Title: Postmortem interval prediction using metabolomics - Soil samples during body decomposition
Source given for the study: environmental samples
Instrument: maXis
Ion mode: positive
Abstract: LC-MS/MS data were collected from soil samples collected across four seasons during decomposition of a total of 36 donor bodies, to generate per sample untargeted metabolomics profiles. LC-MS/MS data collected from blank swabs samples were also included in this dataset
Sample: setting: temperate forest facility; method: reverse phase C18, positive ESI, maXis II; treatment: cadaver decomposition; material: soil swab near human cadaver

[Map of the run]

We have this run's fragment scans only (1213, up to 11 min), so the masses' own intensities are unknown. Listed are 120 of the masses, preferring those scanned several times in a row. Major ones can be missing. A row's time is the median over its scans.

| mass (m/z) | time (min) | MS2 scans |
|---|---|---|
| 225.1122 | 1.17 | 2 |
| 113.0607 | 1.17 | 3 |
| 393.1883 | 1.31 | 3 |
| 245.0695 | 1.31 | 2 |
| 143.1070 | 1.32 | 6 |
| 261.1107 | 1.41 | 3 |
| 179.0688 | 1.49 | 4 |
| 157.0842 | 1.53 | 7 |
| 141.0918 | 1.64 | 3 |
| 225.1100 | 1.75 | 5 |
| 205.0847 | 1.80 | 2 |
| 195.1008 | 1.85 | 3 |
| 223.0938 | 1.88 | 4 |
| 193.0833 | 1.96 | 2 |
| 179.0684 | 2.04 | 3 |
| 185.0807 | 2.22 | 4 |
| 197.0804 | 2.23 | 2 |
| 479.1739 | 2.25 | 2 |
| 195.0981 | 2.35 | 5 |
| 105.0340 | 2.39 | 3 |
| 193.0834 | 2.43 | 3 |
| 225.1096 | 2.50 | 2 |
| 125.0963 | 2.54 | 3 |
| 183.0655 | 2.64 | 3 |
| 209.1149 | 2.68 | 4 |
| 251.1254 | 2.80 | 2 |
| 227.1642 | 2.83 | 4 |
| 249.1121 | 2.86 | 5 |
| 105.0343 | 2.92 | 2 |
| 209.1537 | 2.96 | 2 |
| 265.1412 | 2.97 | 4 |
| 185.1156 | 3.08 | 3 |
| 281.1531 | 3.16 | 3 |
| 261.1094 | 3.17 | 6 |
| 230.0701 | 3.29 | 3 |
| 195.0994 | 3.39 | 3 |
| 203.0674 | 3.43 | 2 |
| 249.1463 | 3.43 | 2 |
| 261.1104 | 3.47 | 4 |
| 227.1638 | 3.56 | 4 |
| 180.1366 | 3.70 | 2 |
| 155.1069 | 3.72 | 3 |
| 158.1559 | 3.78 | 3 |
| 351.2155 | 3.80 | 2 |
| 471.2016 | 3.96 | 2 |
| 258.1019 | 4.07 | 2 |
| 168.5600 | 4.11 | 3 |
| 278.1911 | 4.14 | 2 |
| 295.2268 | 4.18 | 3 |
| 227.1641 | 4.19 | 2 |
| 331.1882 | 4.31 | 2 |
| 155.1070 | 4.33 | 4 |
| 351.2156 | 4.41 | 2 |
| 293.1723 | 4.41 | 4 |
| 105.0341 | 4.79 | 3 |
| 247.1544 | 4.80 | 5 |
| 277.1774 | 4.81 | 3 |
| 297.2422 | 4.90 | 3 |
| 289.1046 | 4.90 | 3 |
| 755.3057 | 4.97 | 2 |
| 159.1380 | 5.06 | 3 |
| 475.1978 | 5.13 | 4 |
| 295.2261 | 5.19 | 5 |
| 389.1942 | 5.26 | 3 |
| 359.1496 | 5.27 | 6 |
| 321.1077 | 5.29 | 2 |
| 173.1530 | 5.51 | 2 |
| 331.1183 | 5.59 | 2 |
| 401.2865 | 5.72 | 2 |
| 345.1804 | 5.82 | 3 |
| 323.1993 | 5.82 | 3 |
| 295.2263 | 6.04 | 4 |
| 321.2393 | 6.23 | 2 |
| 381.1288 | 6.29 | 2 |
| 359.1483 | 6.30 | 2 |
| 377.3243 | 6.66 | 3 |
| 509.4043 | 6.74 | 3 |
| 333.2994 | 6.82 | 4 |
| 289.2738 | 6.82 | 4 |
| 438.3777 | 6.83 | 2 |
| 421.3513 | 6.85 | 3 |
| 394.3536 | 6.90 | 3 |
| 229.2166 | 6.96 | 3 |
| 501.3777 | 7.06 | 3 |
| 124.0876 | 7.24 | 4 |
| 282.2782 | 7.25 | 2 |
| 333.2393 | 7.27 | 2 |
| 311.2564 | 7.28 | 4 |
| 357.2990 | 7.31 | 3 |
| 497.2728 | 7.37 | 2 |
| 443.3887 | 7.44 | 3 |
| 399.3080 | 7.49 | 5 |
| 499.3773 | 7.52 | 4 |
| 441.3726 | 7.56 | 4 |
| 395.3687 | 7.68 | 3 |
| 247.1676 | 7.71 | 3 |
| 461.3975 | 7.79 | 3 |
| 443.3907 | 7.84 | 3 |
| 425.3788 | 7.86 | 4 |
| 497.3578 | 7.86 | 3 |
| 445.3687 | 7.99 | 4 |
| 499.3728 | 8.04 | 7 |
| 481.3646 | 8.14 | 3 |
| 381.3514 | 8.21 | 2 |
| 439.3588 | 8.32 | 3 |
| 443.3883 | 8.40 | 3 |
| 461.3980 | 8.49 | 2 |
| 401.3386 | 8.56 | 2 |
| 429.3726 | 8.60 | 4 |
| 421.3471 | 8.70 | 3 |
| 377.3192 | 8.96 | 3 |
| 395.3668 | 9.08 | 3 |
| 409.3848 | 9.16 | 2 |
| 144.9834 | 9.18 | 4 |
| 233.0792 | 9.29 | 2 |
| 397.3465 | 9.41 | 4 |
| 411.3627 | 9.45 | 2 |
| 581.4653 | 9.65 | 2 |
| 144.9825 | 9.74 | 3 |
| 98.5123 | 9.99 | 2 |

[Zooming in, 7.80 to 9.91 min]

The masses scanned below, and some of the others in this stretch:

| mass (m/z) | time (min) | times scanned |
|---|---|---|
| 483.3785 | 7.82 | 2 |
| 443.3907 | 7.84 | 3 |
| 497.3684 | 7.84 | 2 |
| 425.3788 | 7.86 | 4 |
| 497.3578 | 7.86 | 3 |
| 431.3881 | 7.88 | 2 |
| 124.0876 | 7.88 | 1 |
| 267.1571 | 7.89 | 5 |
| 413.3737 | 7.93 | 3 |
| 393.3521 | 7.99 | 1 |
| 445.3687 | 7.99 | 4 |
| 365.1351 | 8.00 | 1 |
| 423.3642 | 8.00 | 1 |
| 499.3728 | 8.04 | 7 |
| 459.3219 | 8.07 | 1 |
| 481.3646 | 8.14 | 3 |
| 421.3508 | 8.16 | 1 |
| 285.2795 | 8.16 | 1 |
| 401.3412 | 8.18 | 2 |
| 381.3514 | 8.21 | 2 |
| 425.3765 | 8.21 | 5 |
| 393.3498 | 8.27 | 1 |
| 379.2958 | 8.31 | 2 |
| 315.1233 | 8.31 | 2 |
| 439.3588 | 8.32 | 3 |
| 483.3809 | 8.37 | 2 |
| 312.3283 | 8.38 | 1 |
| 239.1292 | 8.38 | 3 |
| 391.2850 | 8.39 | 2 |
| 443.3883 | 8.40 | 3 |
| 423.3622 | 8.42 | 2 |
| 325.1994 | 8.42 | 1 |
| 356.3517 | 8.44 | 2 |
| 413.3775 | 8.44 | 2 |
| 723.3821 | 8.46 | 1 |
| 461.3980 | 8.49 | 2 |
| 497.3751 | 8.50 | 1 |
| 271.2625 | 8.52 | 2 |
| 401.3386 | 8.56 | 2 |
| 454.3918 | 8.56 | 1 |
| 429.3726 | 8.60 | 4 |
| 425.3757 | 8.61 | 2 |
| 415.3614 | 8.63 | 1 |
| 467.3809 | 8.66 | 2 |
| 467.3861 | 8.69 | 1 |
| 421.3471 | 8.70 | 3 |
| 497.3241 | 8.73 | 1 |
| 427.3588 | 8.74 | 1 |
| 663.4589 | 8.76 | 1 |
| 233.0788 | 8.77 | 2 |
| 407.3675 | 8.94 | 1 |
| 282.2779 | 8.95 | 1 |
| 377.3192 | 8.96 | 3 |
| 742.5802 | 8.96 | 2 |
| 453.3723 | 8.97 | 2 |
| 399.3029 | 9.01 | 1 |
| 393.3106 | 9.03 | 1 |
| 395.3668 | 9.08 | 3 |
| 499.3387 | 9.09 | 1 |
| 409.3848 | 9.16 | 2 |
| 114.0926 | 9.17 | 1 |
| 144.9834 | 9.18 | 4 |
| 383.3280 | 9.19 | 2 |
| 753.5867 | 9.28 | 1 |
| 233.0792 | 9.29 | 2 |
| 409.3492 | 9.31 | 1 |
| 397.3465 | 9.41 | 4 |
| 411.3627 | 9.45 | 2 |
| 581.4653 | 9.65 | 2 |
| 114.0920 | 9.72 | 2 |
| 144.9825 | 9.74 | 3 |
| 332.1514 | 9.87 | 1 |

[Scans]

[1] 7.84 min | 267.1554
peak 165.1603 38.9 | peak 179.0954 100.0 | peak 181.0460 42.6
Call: Tentative composition C15H23O4+. This scan alone may not settle the call.

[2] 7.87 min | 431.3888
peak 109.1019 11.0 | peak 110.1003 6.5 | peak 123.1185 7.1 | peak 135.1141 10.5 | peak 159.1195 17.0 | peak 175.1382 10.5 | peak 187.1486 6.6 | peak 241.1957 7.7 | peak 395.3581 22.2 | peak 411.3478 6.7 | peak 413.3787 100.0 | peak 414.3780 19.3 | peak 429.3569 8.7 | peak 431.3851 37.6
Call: Tentative composition C29H51O2+.
Peak assignments:
  109.1019 C8H13+
  123.1185 C9H15+
  187.1486 C14H19+
  413.3787 C29H49O+ (H2O lost)
  431.3851 C29H51O2+ precursor

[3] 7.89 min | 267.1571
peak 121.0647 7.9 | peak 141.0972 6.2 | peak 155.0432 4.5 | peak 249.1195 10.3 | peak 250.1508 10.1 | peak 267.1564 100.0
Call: Tentative composition C15H23O4+. This scan alone may not settle the call.

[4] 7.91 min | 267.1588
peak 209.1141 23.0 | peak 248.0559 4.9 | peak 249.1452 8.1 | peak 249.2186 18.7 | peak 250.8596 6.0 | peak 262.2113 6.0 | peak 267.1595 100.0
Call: Tentative composition C15H23O4+. This scan alone may not settle the call.

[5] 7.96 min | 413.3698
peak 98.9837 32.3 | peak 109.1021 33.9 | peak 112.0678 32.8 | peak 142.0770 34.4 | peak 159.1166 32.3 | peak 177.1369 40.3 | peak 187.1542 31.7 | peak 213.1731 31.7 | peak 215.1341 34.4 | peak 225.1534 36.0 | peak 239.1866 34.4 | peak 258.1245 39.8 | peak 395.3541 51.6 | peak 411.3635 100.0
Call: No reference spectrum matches. No confident formula. Small ions: 109.1021 C8H13+.

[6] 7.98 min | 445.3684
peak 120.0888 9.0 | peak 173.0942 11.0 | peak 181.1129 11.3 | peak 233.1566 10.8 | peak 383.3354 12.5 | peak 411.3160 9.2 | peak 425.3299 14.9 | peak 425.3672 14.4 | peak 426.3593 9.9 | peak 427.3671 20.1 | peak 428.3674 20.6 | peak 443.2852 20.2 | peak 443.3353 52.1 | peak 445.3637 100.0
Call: Tentative composition C29H49O3+. This scan alone may not settle the call.

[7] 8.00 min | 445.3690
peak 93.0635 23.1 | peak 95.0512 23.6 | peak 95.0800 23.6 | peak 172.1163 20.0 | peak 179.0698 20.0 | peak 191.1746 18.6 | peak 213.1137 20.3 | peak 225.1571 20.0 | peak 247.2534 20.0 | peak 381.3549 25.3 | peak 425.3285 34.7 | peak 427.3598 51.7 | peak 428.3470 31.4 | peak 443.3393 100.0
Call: Tentative composition C29H49O3+. This scan alone may not settle the call.

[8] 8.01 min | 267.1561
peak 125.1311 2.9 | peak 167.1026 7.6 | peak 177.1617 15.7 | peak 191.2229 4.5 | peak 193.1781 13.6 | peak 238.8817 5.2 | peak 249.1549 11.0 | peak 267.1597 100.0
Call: Tentative composition C15H23O4+. This scan alone may not settle the call.

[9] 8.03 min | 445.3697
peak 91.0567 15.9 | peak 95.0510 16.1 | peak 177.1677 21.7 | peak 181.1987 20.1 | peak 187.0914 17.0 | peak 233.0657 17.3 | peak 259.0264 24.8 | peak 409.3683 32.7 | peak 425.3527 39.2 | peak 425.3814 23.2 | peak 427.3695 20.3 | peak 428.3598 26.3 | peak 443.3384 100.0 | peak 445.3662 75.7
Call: Tentative composition C29H49O3+. This scan alone may not settle the call. Some main peaks are unassigned, so the spectrum may be mixed.

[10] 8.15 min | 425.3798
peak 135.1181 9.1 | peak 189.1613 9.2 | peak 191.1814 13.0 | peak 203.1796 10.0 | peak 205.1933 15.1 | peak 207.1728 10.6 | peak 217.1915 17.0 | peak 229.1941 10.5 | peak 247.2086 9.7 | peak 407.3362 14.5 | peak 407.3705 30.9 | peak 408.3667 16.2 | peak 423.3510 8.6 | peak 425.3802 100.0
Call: Tentative composition C30H49O+.

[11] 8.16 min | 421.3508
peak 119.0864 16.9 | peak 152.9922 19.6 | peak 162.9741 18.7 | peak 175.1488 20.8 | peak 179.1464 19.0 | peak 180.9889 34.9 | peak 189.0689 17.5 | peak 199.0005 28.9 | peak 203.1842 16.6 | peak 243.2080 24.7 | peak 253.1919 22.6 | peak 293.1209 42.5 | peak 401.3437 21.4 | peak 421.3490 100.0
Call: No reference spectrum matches. No confident formula. Losses from the precursor: HF to 401.3437.

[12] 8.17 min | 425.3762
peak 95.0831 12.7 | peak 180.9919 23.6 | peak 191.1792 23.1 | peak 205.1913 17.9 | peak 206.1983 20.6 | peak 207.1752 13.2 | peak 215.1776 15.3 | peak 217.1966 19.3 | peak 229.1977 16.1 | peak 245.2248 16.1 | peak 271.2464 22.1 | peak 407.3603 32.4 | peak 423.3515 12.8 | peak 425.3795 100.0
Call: Tentative composition C30H49O+.

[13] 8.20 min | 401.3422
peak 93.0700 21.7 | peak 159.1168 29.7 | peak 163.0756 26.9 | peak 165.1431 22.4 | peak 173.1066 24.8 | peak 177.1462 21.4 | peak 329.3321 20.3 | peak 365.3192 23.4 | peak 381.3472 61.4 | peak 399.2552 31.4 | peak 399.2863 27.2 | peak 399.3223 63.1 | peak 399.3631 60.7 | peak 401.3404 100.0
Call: Tentative composition C27H45O2+. This scan alone may not settle the call.

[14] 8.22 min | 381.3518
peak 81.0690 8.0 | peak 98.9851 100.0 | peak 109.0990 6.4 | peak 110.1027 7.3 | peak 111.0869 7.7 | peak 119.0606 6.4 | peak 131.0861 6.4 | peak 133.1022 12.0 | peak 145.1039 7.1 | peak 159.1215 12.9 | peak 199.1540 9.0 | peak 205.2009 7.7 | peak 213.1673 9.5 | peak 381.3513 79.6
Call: Tentative composition C28H45+. This scan alone may not settle the call. Some main peaks are unassigned, so the spectrum may be mixed.

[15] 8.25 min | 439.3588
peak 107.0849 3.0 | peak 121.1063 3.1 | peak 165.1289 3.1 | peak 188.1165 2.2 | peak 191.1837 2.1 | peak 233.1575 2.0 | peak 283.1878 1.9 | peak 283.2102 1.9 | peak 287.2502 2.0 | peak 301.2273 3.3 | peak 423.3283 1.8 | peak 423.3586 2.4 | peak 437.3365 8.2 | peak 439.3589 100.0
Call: Tentative composition C30H47O2+. This scan alone may not settle the call.

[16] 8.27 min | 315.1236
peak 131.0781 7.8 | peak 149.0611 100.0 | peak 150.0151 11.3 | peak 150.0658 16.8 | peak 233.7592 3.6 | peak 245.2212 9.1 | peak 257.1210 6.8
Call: Likely Diethylene glycol dibenzoate, O=C(OCCOCCOC(=O)c1ccccc1)c1ccccc1 (C18H18O5, [M+H]+). This scan alone may not settle the call.
Candidates for C18H18O5 [M+H]+, with the chance of each:
  Diethylene glycol dibenzoate, O=C(OCCOCCOC(=O)c1ccccc1)c1ccccc1 (87%)
  something else (13%)
Peak assignments:
  149.0611 C9H9O2+

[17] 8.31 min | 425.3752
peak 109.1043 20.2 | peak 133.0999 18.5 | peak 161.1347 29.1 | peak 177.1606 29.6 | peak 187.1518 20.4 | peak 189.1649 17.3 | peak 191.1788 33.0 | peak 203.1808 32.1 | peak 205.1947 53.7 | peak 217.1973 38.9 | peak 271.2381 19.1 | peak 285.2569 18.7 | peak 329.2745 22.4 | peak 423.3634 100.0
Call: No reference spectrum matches. Formula candidates: C30H49O+ 0.62. Assuming C30H49O+: fragments: 285.2569 C21H33+, 217.1973 C16H25+, 205.1947 C15H25+, 203.1808 C15H23+, 191.1788 C14H23+, 189.1649 C14H21+, 133.0999 C10H13+.

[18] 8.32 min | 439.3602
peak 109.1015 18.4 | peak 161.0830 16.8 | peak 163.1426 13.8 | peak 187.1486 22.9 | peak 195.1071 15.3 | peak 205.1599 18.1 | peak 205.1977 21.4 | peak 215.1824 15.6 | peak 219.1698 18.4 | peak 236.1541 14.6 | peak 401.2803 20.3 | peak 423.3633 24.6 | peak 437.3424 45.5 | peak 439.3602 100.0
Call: Tentative composition C30H47O2+. This scan alone may not settle the call.

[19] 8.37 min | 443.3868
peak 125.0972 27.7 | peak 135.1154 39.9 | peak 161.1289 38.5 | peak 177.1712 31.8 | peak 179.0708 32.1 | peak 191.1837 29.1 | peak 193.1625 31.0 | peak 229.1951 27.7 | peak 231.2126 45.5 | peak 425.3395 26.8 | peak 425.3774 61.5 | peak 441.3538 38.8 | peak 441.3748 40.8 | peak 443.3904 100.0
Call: Composition C30H51O2+; not identified further. Some main peaks are unassigned, so the spectrum may be mixed.

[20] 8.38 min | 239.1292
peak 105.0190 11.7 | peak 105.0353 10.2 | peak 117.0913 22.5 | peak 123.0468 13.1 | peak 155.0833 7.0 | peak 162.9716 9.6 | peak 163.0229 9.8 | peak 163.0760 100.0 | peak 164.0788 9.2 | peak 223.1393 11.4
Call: Likely formula C13H18O4 ([M+H]+, ion C13H19O4+). Class: Benzene and substituted derivatives.
Candidates for C13H18O4 [M+H]+, with the chance of each:
  3-(3-hydroxypropoxy)propyl benzoate, O=C(OCCCOCCCO)c1ccccc1 (17%)
  1-(2-hydroxypropoxy)propan-2-yl benzoate, CC(O)COCC(C)OC(=O)c1ccccc1 (9%)
  1-(1-hydroxypropan-2-yloxy)propan-2-yl benzoate, CC(CO)OCC(C)OC(=O)c1ccccc1 (7%)
  2-(2-hydroxypropoxy)propyl benzoate, CC(O)COC(C)COC(=O)c1ccccc1 (6%)
  something else (61%)
Peak assignments:
  105.0190 C3H5O4+
  105.0353 C7H5O+
  117.0913 C6H13O2+
  163.0760 C10H11O2+ (C3H8O2 lost)

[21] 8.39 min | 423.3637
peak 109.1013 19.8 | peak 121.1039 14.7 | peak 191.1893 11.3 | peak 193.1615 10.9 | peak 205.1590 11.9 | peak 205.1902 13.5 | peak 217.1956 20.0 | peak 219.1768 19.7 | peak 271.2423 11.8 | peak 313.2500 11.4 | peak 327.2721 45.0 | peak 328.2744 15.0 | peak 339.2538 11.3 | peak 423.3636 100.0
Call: Tentative composition C30H47O+. This scan alone may not settle the call.

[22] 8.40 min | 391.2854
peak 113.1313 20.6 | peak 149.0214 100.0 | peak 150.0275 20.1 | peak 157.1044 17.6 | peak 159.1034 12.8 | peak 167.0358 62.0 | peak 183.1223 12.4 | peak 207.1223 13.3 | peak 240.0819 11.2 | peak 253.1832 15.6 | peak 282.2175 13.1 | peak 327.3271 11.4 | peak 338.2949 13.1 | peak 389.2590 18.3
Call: Tentative composition C24H39O4+. Class: Benzene and substituted derivatives.
Peak assignments:
  113.1313 C8H17+
  149.0214 C8H5O3+
  159.1034 C8H15O3+
  167.0358 C8H7O4+

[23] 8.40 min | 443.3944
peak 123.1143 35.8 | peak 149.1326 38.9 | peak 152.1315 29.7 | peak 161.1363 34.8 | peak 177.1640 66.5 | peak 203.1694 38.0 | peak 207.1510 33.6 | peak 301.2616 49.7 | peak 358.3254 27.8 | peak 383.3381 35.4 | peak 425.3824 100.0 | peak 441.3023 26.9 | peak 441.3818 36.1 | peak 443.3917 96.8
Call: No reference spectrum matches. No confident formula. Losses from the precursor: H2O to 425.3824.

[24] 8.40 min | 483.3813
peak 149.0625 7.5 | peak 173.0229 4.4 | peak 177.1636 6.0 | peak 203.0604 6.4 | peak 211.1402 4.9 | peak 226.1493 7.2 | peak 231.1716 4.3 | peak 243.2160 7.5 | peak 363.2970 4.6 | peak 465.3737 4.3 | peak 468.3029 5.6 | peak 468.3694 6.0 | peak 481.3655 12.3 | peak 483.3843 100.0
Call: Tentative composition C30H52NaO3+. Another ion of the same compound would help confirm this.

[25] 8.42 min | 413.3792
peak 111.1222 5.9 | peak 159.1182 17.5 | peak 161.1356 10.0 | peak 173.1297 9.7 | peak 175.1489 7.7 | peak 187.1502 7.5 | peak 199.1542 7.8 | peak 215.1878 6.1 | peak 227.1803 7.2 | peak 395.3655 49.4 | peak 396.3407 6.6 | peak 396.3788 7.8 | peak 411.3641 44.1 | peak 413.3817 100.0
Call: Tentative composition C29H49O+.

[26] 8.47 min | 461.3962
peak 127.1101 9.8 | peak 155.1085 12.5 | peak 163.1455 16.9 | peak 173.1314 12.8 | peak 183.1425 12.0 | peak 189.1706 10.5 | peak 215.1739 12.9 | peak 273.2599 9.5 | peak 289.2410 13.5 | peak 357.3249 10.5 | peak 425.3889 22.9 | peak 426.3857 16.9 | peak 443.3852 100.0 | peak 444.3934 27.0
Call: Tentatively Protopanaxadiol, CC(C)=CCCC(C)(O)C1CCC2(C)C1C(O)CC1C3(C)CCC(O)C(C)(C)C3CCC12C (C30H52O3, [M+H]+).
Candidates for C30H52O3 [M+H]+, with the chance of each:
  Protopanaxadiol, CC(C)=CCCC(C)(O)C1CCC2(C)C1C(O)CC1C3(C)CCC(O)C(C)(C)C3CCC12C (62%)
  (3beta,11alpha,13beta)-3,11,13-Oleananetriol, CC1(C)CCC2(C)CCC3(C)C4(C)CCC5C(C)(C)C(O)CCC5(C)C4C(O)CC3(O)C2C1 (5%)
  CC(C)=CCCC(C)(O)C1CCC2(C)C1CC(O)C1C3(C)CCC(O)C(C)(C)C3CCC12C (5%)
  something else (28%)
Peak assignments:
  127.1101 C8H15O+
  173.1314 C13H17+
  273.2599 C20H33+
  443.3852 C30H51O2+ (H2O lost)

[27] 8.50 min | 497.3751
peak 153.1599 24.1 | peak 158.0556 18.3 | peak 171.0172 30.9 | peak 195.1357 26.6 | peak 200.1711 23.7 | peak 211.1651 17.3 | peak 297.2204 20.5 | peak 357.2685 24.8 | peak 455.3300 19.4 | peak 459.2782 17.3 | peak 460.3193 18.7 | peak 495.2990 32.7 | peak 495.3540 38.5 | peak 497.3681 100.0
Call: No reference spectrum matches. No confident formula. Losses from the precursor: C3H6 to 455.3300.

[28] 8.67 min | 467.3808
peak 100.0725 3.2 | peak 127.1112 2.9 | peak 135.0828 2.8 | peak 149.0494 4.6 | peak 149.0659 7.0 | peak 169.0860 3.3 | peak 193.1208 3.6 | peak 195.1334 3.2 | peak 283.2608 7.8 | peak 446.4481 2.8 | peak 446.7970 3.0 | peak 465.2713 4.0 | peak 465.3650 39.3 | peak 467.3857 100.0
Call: Tentative composition C30H52NaO2+. Another ion of the same compound would help confirm this.

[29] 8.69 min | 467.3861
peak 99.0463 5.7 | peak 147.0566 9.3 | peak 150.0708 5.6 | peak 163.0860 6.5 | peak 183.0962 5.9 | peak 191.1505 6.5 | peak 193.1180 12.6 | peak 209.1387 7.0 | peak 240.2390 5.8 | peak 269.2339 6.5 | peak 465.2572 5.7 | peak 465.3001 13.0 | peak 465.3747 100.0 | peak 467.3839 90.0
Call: Tentative composition C30H52NaO2+. Another ion of the same compound would help confirm this.

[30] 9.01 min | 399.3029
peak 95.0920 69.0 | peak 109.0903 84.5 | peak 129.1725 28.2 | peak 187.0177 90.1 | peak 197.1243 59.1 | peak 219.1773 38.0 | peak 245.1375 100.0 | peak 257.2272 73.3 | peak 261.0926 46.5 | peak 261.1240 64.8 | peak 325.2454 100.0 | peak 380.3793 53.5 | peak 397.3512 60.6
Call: Tentative composition C28H40Na+. Another ion of the same compound would help confirm this.

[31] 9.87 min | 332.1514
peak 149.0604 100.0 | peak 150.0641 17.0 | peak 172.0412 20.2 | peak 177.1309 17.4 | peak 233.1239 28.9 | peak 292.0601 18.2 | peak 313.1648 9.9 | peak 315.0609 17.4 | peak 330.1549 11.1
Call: Composition C18H22NO5+; not identified further. This scan alone may not settle the call.
Peak assignments:
  149.0604 C9H9O2+
  172.0412 C10H6NO2+

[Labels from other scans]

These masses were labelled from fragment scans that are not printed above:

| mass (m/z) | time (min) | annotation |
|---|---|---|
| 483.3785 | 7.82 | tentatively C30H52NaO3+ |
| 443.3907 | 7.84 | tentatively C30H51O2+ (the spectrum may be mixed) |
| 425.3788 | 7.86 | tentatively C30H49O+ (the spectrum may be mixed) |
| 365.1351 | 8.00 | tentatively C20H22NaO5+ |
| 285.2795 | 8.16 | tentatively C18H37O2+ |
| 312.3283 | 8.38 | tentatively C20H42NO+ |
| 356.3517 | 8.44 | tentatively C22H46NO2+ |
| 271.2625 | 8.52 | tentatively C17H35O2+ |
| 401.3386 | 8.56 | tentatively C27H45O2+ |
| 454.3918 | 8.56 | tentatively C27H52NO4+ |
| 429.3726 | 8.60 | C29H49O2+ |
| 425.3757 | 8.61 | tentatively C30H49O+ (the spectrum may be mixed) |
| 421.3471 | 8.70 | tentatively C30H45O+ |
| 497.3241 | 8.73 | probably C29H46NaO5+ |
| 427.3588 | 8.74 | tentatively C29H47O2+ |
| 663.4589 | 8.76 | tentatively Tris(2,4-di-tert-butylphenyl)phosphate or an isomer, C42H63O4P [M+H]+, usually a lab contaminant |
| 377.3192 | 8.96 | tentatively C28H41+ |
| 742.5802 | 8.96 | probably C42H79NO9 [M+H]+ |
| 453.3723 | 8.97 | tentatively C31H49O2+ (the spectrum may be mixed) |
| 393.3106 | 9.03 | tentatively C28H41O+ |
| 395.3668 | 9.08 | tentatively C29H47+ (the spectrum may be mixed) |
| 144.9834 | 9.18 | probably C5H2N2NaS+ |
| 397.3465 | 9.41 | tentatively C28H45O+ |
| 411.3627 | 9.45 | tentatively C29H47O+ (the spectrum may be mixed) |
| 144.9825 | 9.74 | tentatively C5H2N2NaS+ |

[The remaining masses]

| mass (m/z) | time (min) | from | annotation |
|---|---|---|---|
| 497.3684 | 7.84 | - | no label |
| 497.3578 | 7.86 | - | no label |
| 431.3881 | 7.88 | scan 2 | tentatively C29H51O2+ |
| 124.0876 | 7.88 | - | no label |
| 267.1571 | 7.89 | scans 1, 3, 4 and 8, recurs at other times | tentatively C15H23O4+ (perhaps background, or a peak's tail) |
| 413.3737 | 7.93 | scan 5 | no label |
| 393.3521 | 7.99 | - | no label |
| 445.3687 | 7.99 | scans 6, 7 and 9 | tentatively C29H49O3+ |
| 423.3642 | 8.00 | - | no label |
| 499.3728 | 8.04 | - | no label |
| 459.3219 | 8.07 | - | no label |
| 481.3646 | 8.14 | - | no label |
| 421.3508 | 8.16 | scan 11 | no label |
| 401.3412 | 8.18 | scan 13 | tentatively C27H45O2+ |
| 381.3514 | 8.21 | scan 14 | tentatively C28H45+ (the spectrum may be mixed) |
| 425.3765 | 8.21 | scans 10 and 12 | tentatively C30H49O+ |
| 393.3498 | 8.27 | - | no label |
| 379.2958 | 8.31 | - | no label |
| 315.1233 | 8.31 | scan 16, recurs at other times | likely Diethylene glycol dibenzoate, C18H18O5 [M+H]+, usually a lab contaminant (perhaps background, or a peak's tail) |
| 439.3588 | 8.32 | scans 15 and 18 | tentatively C30H47O2+ |
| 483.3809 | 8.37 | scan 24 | tentatively C30H52NaO3+ |
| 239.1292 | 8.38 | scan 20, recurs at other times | probably C13H18O4 [M+H]+ (perhaps background, or a peak's tail) |
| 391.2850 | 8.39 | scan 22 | tentatively C24H39O4+ |
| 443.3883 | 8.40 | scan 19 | probably C30H51O2+ (the spectrum may be mixed) |
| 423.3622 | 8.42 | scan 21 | tentatively C30H47O+ |
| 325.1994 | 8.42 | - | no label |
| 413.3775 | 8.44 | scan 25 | tentatively C29H49O+ |
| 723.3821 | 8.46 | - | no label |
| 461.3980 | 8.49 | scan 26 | tentatively Protopanaxadiol, C30H52O3 [M+H]+ |
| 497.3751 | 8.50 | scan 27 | no label |
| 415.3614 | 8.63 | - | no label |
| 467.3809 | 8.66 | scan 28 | tentatively C30H52NaO2+ |
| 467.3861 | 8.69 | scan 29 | tentatively C30H52NaO2+ |
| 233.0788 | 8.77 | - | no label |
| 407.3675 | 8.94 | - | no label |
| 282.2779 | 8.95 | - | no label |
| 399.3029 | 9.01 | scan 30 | tentatively C28H40Na+ |
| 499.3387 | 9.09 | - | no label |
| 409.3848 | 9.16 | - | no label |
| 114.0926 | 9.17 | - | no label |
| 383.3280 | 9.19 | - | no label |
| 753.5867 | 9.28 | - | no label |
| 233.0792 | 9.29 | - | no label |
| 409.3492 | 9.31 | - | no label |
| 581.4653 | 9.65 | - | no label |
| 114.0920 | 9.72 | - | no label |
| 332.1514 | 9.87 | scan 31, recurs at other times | probably C18H22NO5+ (perhaps background, or a peak's tail) |